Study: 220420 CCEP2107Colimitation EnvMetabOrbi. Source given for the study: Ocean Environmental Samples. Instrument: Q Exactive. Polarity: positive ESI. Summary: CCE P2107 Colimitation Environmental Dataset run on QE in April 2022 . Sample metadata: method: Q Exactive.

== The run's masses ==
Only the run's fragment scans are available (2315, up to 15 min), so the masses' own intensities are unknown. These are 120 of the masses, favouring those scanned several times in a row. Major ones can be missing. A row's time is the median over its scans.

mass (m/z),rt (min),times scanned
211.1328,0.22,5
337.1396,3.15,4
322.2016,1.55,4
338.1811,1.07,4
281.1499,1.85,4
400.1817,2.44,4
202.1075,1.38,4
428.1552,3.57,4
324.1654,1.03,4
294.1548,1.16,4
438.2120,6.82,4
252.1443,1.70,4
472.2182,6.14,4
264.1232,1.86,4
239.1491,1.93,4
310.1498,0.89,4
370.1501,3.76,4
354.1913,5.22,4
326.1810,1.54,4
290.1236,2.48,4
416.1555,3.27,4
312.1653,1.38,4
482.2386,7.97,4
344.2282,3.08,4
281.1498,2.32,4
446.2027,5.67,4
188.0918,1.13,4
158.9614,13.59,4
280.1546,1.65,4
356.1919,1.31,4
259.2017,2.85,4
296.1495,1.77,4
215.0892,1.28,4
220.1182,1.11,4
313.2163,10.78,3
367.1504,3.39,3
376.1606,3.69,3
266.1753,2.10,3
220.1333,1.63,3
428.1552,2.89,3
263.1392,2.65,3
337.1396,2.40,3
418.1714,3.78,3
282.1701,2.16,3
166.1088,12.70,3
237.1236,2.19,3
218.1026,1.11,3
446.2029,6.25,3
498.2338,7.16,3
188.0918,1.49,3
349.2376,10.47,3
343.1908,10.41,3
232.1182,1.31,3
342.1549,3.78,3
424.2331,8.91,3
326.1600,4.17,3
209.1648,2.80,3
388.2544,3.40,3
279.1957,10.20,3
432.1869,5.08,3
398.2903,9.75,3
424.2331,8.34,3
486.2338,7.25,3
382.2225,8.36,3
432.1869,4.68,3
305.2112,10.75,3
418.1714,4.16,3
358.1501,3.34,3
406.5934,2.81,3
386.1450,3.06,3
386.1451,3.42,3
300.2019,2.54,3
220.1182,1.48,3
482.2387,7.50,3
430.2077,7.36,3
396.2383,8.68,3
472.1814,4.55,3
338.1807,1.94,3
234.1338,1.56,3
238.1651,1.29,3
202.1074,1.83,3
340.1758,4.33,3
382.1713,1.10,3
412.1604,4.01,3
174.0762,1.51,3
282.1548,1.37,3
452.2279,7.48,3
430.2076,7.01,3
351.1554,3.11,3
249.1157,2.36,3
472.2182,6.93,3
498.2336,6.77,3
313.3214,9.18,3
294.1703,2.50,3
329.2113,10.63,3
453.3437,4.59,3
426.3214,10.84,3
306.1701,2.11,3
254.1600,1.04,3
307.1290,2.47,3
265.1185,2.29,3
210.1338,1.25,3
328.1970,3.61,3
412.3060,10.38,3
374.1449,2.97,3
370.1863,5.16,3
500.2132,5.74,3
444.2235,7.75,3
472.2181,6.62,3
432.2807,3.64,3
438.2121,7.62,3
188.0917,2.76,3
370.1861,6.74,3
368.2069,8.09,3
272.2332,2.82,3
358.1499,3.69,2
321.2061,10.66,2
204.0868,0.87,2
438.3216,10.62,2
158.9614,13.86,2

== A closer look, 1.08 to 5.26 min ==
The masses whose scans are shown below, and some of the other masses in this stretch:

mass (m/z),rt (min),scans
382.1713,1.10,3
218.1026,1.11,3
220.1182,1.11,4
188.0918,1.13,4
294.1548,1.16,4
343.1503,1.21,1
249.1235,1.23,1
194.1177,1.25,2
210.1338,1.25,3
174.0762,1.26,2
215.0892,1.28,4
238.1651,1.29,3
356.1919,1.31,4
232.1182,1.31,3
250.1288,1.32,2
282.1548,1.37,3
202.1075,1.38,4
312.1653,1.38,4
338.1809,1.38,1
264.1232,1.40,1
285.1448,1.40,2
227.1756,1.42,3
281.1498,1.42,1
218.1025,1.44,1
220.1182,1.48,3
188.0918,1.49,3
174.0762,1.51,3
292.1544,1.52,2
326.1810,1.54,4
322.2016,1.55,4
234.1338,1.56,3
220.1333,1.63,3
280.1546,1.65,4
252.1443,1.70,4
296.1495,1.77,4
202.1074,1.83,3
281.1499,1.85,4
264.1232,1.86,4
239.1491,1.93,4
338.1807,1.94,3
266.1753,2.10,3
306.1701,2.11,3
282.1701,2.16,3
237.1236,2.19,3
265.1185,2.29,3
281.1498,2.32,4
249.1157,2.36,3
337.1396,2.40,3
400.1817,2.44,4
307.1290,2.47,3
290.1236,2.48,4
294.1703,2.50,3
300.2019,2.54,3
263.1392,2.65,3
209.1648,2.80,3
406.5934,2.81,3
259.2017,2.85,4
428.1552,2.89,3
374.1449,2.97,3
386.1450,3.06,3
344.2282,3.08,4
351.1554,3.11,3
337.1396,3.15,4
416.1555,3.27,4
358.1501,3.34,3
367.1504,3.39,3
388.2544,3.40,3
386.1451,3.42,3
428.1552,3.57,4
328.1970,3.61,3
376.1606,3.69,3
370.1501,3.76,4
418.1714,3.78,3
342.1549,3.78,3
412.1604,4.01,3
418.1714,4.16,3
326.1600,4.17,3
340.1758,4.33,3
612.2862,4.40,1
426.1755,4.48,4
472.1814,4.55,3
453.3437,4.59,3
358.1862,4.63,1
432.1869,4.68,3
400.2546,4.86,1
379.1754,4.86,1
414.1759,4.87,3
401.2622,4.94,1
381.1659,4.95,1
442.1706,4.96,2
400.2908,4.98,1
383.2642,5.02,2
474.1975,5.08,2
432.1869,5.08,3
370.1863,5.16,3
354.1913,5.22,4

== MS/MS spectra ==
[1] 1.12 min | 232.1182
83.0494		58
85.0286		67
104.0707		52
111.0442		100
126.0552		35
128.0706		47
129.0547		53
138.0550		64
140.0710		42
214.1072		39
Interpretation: Composition C10H18NO5+; not identified further.
Peaks:
  83.0494: C5H7O+
  85.0286: C4H5O2+
  104.0707: C4H10NO2+
  111.0442: C6H7O2+
  126.0552: C6H8NO2+
  128.0706: C6H10NO2+
  129.0547: C6H9O3+
  138.0550: C7H8NO2+
  140.0710: C7H10NO2+ (C3H8O3 lost)
  214.1072: C10H16NO4+ (H2O lost)

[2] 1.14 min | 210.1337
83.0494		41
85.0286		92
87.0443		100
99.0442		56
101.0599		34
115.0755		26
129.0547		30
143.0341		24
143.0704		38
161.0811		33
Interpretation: Likely formula C8H16O5 ([M+NH4]+, ion C8H20NO5+). Likely class: Organooxygen compounds.
Peaks:
  83.0494: C5H7O+
  85.0286: C4H5O2+
  87.0443: C4H7O2+
  99.0442: C5H7O2+
  101.0599: C5H9O2+
  115.0755: C6H11O2+
  129.0547: C6H9O3+
  143.0704: C7H11O3+
  161.0811: C7H13O4+

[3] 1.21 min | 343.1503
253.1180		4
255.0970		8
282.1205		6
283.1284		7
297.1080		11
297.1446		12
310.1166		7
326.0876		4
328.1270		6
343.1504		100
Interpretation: Likely formula C15H22N2O7 ([M+H]+, ion C15H23N2O7+). Likely class: Carboxylic acids and derivatives.
Peaks:
  253.1180: C12H17N2O4+ (C3H6O3 lost)
  255.0970: C11H15N2O5+ (C4H8O2 lost)
  282.1205: C13H18N2O5+•
  283.1284: C13H19N2O5+ (C2H4O2 lost)
  297.1080: C13H17N2O6+ (C2H6O lost)
  297.1446: C14H21N2O5+ (CH2O2 lost)
  310.1166: C14H18N2O6+•
  328.1270: C14H20N2O7+•
  343.1504: C15H23N2O7+ (precursor)

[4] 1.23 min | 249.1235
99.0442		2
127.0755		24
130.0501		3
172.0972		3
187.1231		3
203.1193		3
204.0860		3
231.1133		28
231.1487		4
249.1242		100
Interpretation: Composition C13H17N2O3+; not identified further.
Peaks:
  99.0442: C5H7O2+
  127.0755: C7H11O2+
  130.0501: C5H8NO3+
  172.0972: C8H14NO3+ (C5H3N lost)
  187.1231: C12H15N2+ (CH2O3 lost)
  231.1133: C13H15N2O2+ (H2O lost)
  249.1242: C13H17N2O3+ (precursor)

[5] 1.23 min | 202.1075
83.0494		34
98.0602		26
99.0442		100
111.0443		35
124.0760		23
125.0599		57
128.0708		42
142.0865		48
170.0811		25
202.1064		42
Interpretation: Composition C9H16NO4+; not identified further.
Peaks:
  83.0494: C5H7O+
  98.0602: C5H8NO+
  99.0442: C5H7O2+
  111.0443: C6H7O2+ (C3H9NO2 lost)
  124.0760: C7H10NO+ (C2H6O3 lost)
  125.0599: C7H9O2+ (C2H7NO2 lost)
  128.0708: C6H10NO2+ (C3H6O2 lost)
  142.0865: C7H12NO2+ (C2H4O2 lost)
  170.0811: C8H12NO3+ (CH4O lost)
  202.1064: C9H16NO4+ (precursor)

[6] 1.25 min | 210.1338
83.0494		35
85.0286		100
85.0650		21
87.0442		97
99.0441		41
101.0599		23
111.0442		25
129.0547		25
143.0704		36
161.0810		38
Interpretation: Composition C8H20NO5+; not identified further. Likely class: Organooxygen compounds.
Peaks:
  83.0494: C5H7O+
  85.0286: C4H5O2+
  85.0650: C5H9O+
  87.0442: C4H7O2+
  99.0441: C5H7O2+
  101.0599: C5H9O2+
  111.0442: C6H7O2+
  129.0547: C6H9O3+
  143.0704: C7H11O3+
  161.0810: C7H13O4+

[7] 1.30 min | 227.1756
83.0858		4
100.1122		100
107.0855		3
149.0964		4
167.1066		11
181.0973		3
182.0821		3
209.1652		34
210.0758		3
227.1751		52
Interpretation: Composition C12H23N2O2+; not identified further.
Peaks:
  100.1122: C6H14N+
  149.0964: C10H13O+
  167.1066: C10H15O2+ (C2H8N2 lost)
  209.1652: C12H21N2O+ (H2O lost)
  227.1751: C12H23N2O2+ (precursor)

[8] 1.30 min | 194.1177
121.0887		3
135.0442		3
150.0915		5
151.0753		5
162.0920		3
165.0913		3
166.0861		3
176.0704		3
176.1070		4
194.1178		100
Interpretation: Composition C11H16NO2+; not identified further.
Peaks:
  121.0887: C8H11N+•
  135.0442: C8H7O2+ (C3H9N lost)
  150.0915: C9H12NO+ (C2H4O lost)
  151.0753: C9H11O2+ (C2H5N lost)
  162.0920: C10H12NO+ (CH4O lost)
  165.0913: C10H13O2+ (CH3N lost)
  166.0861: C9H12NO2+ (C2H4 lost)
  176.1070: C11H14NO+ (H2O lost)
  194.1178: C11H16NO2+ (precursor)

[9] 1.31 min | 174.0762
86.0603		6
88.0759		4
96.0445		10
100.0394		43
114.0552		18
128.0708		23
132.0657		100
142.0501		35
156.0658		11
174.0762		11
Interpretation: Likely formula C7H11NO4 ([M+H]+, ion C7H12NO4+).
Peaks:
  86.0603: C4H8NO+ (C3H4O3 lost)
  96.0445: C5H6NO+ (C2H6O3 lost)
  100.0394: C4H6NO2+ (C3H6O2 lost)
  114.0552: C5H8NO2+ (C2H4O2 lost)
  128.0708: C6H10NO2+ (CH2O2 lost)
  132.0657: C5H10NO3+ (C2H2O lost)
  142.0501: C6H8NO3+ (CH4O lost)
  156.0658: C7H10NO3+ (H2O lost)
  174.0762: C7H12NO4+ (precursor)

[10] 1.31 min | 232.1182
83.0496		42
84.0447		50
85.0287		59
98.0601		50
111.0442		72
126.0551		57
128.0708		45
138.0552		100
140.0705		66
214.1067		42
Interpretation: Composition C10H18NO5+; not identified further.
Peaks:
  83.0496: C5H7O+
  84.0447: C4H6NO+
  85.0287: C4H5O2+
  98.0601: C5H8NO+
  111.0442: C6H7O2+
  126.0551: C6H8NO2+
  128.0708: C6H10NO2+
  138.0552: C7H8NO2+
  140.0705: C7H10NO2+ (C3H8O3 lost)
  214.1067: C10H16NO4+ (H2O lost)

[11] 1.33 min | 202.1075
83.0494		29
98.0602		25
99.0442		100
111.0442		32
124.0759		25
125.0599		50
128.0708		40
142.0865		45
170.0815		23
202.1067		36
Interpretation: Composition C9H16NO4+; not identified further.
Peaks:
  83.0494: C5H7O+
  98.0602: C5H8NO+
  99.0442: C5H7O2+
  111.0442: C6H7O2+ (C3H9NO2 lost)
  124.0759: C7H10NO+ (C2H6O3 lost)
  125.0599: C7H9O2+ (C2H7NO2 lost)
  128.0708: C6H10NO2+ (C3H6O2 lost)
  142.0865: C7H12NO2+ (C2H4O2 lost)
  170.0815: C8H12NO3+ (CH4O lost)
  202.1067: C9H16NO4+ (precursor)

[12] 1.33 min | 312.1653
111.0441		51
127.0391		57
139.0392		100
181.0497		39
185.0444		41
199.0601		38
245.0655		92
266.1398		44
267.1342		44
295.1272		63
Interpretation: Composition C12H26NO8+; not identified further. This ion alone may not settle the call.
Peaks:
  111.0441: C6H7O2+
  127.0391: C6H7O3+
  139.0392: C7H7O3+
  181.0497: C9H9O4+
  199.0601: C9H11O5+

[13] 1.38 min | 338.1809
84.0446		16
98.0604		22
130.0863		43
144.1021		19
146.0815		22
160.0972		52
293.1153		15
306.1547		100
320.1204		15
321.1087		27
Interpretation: Likely formula C14H27NO8 ([M+H]+, ion C14H28NO8+). Likely class: Organooxygen compounds.
Peaks:
  84.0446: C4H6NO+
  98.0604: C5H8NO+
  130.0863: C6H12NO2+
  144.1021: C7H14NO2+
  146.0815: C6H12NO3+
  160.0972: C7H14NO3+
  306.1547: C13H24NO7+ (CH4O lost)

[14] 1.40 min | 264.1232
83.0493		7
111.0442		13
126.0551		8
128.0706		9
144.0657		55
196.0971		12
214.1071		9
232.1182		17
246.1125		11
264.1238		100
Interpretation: Composition C14H18NO4+; not identified further.
Peaks:
  83.0493: C5H7O+
  111.0442: C6H7O2+
  126.0551: C6H8NO2+
  128.0706: C6H10NO2+
  144.0657: C6H10NO3+
  196.0971: C10H14NO3+ (C4H4O lost)
  214.1071: C10H16NO4+ (C4H2 lost)
  246.1125: C14H16NO3+ (H2O lost)
  264.1238: C14H18NO4+ (precursor)

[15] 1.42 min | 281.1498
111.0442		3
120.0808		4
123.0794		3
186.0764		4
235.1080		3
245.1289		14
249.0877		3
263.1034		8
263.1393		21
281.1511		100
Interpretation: Composition C14H21N2O4+; not identified further.
Peaks:
  111.0442: C6H7O2+
  120.0808: C8H10N+
  186.0764: C8H12NO4+ (C6H9N lost)
  235.1080: C12H15N2O3+ (C2H6O lost)
  245.1289: C14H17N2O2+ (2 H2O lost)
  263.1393: C14H19N2O3+ (H2O lost)
  281.1511: C14H21N2O4+ (precursor)

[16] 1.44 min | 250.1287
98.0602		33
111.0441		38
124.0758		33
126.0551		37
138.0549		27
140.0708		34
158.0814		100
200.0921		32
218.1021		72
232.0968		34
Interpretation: Likely formula C10H19NO6 ([M+H]+, ion C10H20NO6+). Likely class: Organooxygen compounds.
Peaks:
  98.0602: C5H8NO+
  111.0441: C6H7O2+
  124.0758: C7H10NO+
  126.0551: C6H8NO2+
  138.0549: C7H8NO2+
  140.0708: C7H10NO2+
  158.0814: C7H12NO3+ (C3H8O3 lost)
  200.0921: C9H14NO4+
  218.1021: C9H16NO5+ (CH4O lost)

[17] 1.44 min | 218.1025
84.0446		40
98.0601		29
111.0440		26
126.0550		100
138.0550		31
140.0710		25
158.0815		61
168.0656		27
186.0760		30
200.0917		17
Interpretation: Composition C9H16NO5+; not identified further. Possibly formed in the source.
Peaks:
  84.0446: C4H6NO+
  98.0601: C5H8NO+
  111.0440: C6H7O2+
  126.0550: C6H8NO2+ (C3H8O3 lost)
  138.0550: C7H8NO2+
  140.0710: C7H10NO2+ (C2H6O3 lost)
  158.0815: C7H12NO3+ (C2H4O2 lost)
  168.0656: C8H10NO3+
  186.0760: C8H12NO4+ (CH4O lost)
  200.0917: C9H14NO4+ (H2O lost)

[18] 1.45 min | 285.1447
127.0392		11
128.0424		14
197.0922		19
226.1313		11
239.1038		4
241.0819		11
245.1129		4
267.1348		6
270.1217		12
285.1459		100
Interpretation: Likely formula C13H20N2O5 ([M+H]+, ion C13H21N2O5+). Likely class: Carboxylic acids and derivatives.
Peaks:
  127.0392: C6H7O3+
  197.0922: C9H13N2O3+ (C4H8O2 lost)
  226.1313: C11H18N2O3+•
  239.1038: C11H15N2O4+ (C2H6O lost)
  241.0819: C10H13N2O5+ (C3H8 lost)
  245.1129: C10H17N2O5+ (C3H4 lost)
  267.1348: C13H19N2O4+ (H2O lost)
  270.1217: C12H18N2O5+•
  285.1459: C13H21N2O5+ (precursor)
Ranked candidates for C13H20N2O5 [M+H]+:
  Palythene, CC=CNC1=C(OC)C(=NCC(=O)O)CC(O)(CO)C1 23%
  other 77%

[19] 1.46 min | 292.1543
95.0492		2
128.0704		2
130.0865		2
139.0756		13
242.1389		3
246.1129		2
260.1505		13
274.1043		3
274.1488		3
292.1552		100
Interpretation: Composition C16H22NO4+; not identified further.
Peaks:
  95.0492: C6H7O+
  128.0704: C6H10NO2+
  130.0865: C6H12NO2+
  139.0756: C8H11O2+
  242.1389: C12H20NO4+ (C4H2 lost)
  246.1129: C14H16NO3+ (C2H6O lost)
  292.1552: C16H22NO4+ (precursor)

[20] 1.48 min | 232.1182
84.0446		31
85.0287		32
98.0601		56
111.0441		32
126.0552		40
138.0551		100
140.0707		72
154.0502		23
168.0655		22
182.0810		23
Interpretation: Comes out with scan 16, and the two masses fit one molecule, C10H19NO6, as [M+H]+ there and [M+H-H2O]+ here. That would make the ion C10H18NO5+.
Peaks:
  84.0446: C4H6NO+
  85.0287: C4H5O2+
  98.0601: C5H8NO+
  111.0441: C6H7O2+
  126.0552: C6H8NO2+
  138.0551: C7H8NO2+
  140.0707: C7H10NO2+ (C3H8O3 lost)
  154.0502: C7H8NO3+
  168.0655: C8H10NO3+
  182.0810: C9H12NO3+

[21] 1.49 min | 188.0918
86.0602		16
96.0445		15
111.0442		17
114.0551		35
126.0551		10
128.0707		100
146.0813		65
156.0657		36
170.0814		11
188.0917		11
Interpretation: Composition C8H14NO4+; not identified further. Likely class: Organooxygen compounds. Possibly formed in the source.
Peaks:
  86.0602: C4H8NO+
  96.0445: C5H6NO+ (C3H8O3 lost)
  111.0442: C6H7O2+ (C2H7NO2 lost)
  114.0551: C5H8NO2+ (C3H6O2 lost)
  126.0551: C6H8NO2+ (C2H6O2 lost)
  128.0707: C6H10NO2+ (C2H4O2 lost)
  146.0813: C6H12NO3+ (C2H2O lost)
  156.0657: C7H10NO3+ (CH4O lost)
  170.0814: C8H12NO3+ (H2O lost)
  188.0917: C8H14NO4+ (precursor)

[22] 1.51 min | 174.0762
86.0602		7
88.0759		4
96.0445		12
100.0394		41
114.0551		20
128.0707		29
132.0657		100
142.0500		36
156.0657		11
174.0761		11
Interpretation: Likely formula C7H11NO4 ([M+H]+, ion C7H12NO4+).
Peaks:
  86.0602: C4H8NO+ (C3H4O3 lost)
  88.0759: C4H10NO+ (C3H2O3 lost)
  96.0445: C5H6NO+ (C2H6O3 lost)
  100.0394: C4H6NO2+ (C3H6O2 lost)
  114.0551: C5H8NO2+ (C2H4O2 lost)
  128.0707: C6H10NO2+ (CH2O2 lost)
  132.0657: C5H10NO3+ (C2H2O lost)
  142.0500: C6H8NO3+ (CH4O lost)
  156.0657: C7H10NO3+ (H2O lost)
  174.0761: C7H12NO4+ (precursor)

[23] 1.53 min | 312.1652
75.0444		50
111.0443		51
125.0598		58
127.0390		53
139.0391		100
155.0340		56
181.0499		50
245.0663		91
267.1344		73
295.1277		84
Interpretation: Ion formula probably C12H26NO8+. This ion alone may not settle the call.
Peaks:
  75.0444: C3H7O2+
  111.0443: C6H7O2+
  125.0598: C7H9O2+
  127.0390: C6H7O3+
  139.0391: C7H7O3+
  155.0340: C7H7O4+
  181.0499: C9H9O4+

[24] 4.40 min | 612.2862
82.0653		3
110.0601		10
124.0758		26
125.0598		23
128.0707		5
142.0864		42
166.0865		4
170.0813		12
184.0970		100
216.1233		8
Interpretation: Ion formula probably C26H46NO15+. Likely class: Organooxygen compounds.
Peaks:
  110.0601: C6H8NO+
  124.0758: C7H10NO+
  125.0598: C7H9O2+
  128.0707: C6H10NO2+
  142.0864: C7H12NO2+
  166.0865: C9H12NO2+
  170.0813: C8H12NO3+
  184.0970: C9H14NO3+
  216.1233: C10H18NO4+

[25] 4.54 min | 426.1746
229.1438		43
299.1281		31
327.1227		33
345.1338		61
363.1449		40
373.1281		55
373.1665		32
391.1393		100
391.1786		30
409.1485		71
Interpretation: Likely formula C20H24O9 ([M+NH4]+, ion C20H28NO9+).
Peaks:
  229.1438: C12H21O4+
  299.1281: C18H19O4+
  327.1227: C19H19O5+
  345.1338: C19H21O6+
  363.1449: C19H23O7+ (CH5NO2 lost)
  373.1281: C20H21O7+ (2 H2O + NH3 lost)
  391.1393: C20H23O8+ (H2O + NH3 lost)
  409.1485: C20H25O9+ (NH3 lost)

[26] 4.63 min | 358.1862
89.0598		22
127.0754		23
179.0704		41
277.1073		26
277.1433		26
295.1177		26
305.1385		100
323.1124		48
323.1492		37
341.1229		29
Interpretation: Likely formula C17H24O7 ([M+NH4]+, ion C17H28NO7+).
Peaks:
  89.0598: C4H9O2+
  127.0754: C7H11O2+
  179.0704: C10H11O3+
  277.1073: C15H17O5+
  277.1433: C16H21O4+
  295.1177: C15H19O6+
  305.1385: C17H21O5+ (2 H2O + NH3 lost)
  323.1492: C17H23O6+ (H2O + NH3 lost)

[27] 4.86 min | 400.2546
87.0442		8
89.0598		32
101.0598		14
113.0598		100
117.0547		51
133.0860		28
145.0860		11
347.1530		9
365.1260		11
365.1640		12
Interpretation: [M+NH4]+ of C17H34O9; a weak lead is CCOC(=O)CCOCCOCCOCCOCCOCCOCCO or something close to it.
Peaks:
  87.0442: C4H7O2+
  89.0598: C4H9O2+
  101.0598: C5H9O2+
  113.0598: C6H9O2+
  117.0547: C5H9O3+
  133.0860: C6H13O3+
  145.0860: C7H13O3+
Ranked candidates for C17H34O9 [M+NH4]+:
  CCOC(=O)CCOCCOCCOCCOCCOCCOCCO 27%
  COCCOCCOCCOCCOCCOCCOCCC(=O)OC 3%
  other 70%

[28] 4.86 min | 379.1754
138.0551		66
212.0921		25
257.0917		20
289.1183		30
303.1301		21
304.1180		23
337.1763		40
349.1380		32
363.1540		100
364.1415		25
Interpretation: Composition C20H27O7+; not identified further. A better scan would help confirm this. Much of the strong signal is not assigned to this ion.

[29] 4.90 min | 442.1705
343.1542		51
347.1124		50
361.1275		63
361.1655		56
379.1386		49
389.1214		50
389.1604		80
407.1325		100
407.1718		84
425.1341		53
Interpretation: Likely formula C20H24O10 ([M+NH4]+, ion C20H28NO10+).
Peaks:
  347.1124: C18H19O7+
  361.1275: C19H21O7+
  379.1386: C19H23O8+ (CH5NO2 lost)

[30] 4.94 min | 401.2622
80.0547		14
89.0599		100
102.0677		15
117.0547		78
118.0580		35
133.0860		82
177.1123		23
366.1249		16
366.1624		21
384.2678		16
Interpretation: Small ions: 133.0860 C6H13O3+, 117.0547 C5H9O3+, 89.0599 C4H9O2+. Possible markers: 133.0860 (polyethylene glycol unit), 89.0599 (polyethylene glycol unit).

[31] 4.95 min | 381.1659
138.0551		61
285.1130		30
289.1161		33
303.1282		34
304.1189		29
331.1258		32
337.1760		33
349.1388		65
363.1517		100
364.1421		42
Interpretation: Mass differences fit CH4O to 349.1388, CO2 to 337.1760. Small ions: 138.0551 C7H8NO2+.

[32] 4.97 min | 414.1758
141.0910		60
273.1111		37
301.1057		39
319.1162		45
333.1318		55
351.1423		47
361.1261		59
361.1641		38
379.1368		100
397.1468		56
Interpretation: Composition C19H28NO9+; not identified further. A better scan would help confirm this.

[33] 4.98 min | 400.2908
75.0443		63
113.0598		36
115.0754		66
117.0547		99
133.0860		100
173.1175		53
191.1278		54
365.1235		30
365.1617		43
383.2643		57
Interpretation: [M+NH4]+ of C18H38O8; a weak lead is CC(O)COC(C)COCC(COCC(C)OC(C)CO)OCC(C)O or something close to it.
Peaks:
  75.0443: C3H7O2+
  113.0598: C6H9O2+
  115.0754: C6H11O2+
  117.0547: C5H9O3+
  133.0860: C6H13O3+
  173.1175: C9H17O3+
  191.1278: C9H19O4+
  383.2643: C18H39O8+ (NH3 lost)

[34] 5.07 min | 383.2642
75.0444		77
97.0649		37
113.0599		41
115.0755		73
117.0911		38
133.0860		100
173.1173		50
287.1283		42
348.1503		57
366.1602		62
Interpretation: Elutes with scan 33, and the two masses fit one molecule, C18H38O8, as [M+NH4]+ there and [M+H]+ here. That would make the ion C18H39O8+.
Peaks:
  75.0444: C3H7O2+
  97.0649: C6H9O+
  113.0599: C6H9O2+
  115.0755: C6H11O2+
  117.0911: C6H13O2+
  133.0860: C6H13O3+
  173.1173: C9H17O3+

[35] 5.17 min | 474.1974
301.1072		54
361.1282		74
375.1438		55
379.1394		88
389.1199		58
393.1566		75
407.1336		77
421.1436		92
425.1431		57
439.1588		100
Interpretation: Composition C21H32NO11+; not identified further.
Peaks:
  361.1282: C19H21O7+
  375.1438: C20H23O7+
  379.1394: C19H23O8+
  407.1336: C20H23O9+

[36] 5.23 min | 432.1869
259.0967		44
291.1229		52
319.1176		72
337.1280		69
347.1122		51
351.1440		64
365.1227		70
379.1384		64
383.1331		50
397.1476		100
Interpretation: Likely formula C19H26O10 ([M+NH4]+, ion C19H30NO10+).
Peaks:
  291.1229: C16H19O5+
  319.1176: C17H19O6+
  337.1280: C17H21O7+
  347.1122: C18H19O7+
  351.1440: C18H23O7+
  365.1227: C18H21O8+
  379.1384: C19H23O8+ (2 H2O + NH3 lost)
  383.1331: C18H23O9+

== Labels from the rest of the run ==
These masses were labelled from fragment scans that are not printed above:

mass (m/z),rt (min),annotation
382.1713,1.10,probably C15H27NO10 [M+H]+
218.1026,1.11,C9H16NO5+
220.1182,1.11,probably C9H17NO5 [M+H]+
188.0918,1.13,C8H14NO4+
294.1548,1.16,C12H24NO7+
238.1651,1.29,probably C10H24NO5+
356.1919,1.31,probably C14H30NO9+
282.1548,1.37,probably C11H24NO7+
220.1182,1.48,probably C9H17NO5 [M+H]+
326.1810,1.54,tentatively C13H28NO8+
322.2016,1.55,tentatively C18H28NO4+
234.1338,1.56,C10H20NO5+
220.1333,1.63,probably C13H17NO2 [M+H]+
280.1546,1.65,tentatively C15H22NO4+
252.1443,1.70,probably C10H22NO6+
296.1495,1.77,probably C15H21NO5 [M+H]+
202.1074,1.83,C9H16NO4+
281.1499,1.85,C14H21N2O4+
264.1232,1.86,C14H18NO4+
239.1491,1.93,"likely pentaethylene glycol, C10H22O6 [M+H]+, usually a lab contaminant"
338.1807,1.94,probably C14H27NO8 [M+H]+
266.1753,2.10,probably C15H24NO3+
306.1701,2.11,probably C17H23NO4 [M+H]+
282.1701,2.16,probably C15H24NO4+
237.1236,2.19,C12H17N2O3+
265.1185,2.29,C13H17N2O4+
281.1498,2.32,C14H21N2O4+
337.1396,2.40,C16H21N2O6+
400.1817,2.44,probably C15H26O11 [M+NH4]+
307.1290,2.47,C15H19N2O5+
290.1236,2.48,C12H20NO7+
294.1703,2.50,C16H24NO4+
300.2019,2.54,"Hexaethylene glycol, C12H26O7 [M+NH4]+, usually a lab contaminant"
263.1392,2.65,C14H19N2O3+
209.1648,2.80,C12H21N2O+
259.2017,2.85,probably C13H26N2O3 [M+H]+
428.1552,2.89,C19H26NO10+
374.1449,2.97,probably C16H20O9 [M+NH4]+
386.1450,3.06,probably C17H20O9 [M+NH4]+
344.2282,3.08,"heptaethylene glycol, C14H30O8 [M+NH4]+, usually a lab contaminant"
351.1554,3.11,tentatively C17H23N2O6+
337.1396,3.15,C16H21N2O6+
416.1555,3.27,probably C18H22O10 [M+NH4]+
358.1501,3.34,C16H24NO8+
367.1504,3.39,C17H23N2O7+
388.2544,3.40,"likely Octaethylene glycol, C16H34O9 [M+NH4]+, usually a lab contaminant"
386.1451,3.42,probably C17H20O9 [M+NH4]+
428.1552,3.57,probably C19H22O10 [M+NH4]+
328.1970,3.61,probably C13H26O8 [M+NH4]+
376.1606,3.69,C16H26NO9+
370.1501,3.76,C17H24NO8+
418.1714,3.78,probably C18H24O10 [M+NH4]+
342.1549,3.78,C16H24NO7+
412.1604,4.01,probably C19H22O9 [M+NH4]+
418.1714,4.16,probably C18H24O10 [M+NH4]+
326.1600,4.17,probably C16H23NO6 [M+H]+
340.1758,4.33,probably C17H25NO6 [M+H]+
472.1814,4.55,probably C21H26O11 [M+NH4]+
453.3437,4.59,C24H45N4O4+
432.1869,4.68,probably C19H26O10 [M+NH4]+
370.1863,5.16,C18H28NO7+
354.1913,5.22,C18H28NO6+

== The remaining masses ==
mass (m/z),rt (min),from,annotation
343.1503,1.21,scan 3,probably C15H22N2O7 [M+H]+
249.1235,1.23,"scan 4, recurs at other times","C13H17N2O3+ (perhaps background, or a peak's tail)"
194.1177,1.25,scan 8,C11H16NO2+
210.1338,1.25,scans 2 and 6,probably C8H16O5 [M+NH4]+
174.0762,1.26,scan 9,probably C7H11NO4 [M+H]+
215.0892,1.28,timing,probably [M+Na]+ of the molecule that gives 210.1338 (C8H16O5)
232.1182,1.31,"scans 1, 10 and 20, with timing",probably [M+H-H2O]+ of the molecule that gives 250.1288 (C10H19NO6)
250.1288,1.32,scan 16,probably C10H19NO6 [M+H]+
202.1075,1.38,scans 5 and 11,C9H16NO4+
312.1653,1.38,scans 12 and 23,probably C12H26NO8+
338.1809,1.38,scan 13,probably C14H27NO8 [M+H]+
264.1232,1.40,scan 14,C14H18NO4+
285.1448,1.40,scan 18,probably C13H20N2O5 [M+H]+
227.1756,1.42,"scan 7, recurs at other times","C12H23N2O2+ (perhaps background, or a peak's tail)"
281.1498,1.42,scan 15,C14H21N2O4+
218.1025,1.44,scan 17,C9H16NO5+
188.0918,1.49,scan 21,C8H14NO4+
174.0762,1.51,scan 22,probably C7H11NO4 [M+H]+
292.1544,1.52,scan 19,C16H22NO4+
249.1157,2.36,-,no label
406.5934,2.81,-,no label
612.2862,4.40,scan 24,tentatively C26H46NO15+
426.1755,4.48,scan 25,probably C20H24O9 [M+NH4]+
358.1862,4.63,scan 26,probably C17H24O7 [M+NH4]+
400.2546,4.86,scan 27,"tentatively CCOC(=O)CCOCCOCCOCCOCCOCCOCCO or an isomer, C17H34O9 [M+NH4]+, usually a lab contaminant"
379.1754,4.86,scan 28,probably C20H27O7+ (the spectrum may be mixed)
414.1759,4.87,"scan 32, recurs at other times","probably C19H28NO9+ (perhaps background, or a peak's tail)"
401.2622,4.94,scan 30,no label
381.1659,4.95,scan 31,no label
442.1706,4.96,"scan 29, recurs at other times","probably C20H24O10 [M+NH4]+ (perhaps background, or a peak's tail)"
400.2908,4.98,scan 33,"tentatively CC(O)COC(C)COCC(COCC(C)OC(C)CO)OCC(C)O or an isomer, C18H38O8 [M+NH4]+, usually a lab contaminant"
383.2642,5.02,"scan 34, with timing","probably [M+H]+ of the molecule that gives 400.2908 (tentatively CC(O)COC(C)COCC(COCC(C)OC(C)CO)OCC(C)O or an isomer), usually a lab contaminant"
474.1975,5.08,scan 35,C21H32NO11+
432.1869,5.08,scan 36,probably C19H26O10 [M+NH4]+

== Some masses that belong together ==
- At 1.25 min, 2 masses probably come from one molecule, C8H16O5: 210.1338 [M+NH4]+ and 215.0892 [M+Na]+.
- At 1.32 min, 2 masses probably come from one molecule, C10H19NO6: 250.1288 [M+H]+ and 232.1182 [M+H-H2O]+.
- At 4.98 min, 2 masses probably come from one molecule, tentatively CC(O)COC(C)COCC(COCC(C)OC(C)CO)OCC(C)O or an isomer (C18H38O8), usually a lab contaminant: 400.2908 [M+NH4]+ and 383.2642 [M+H]+.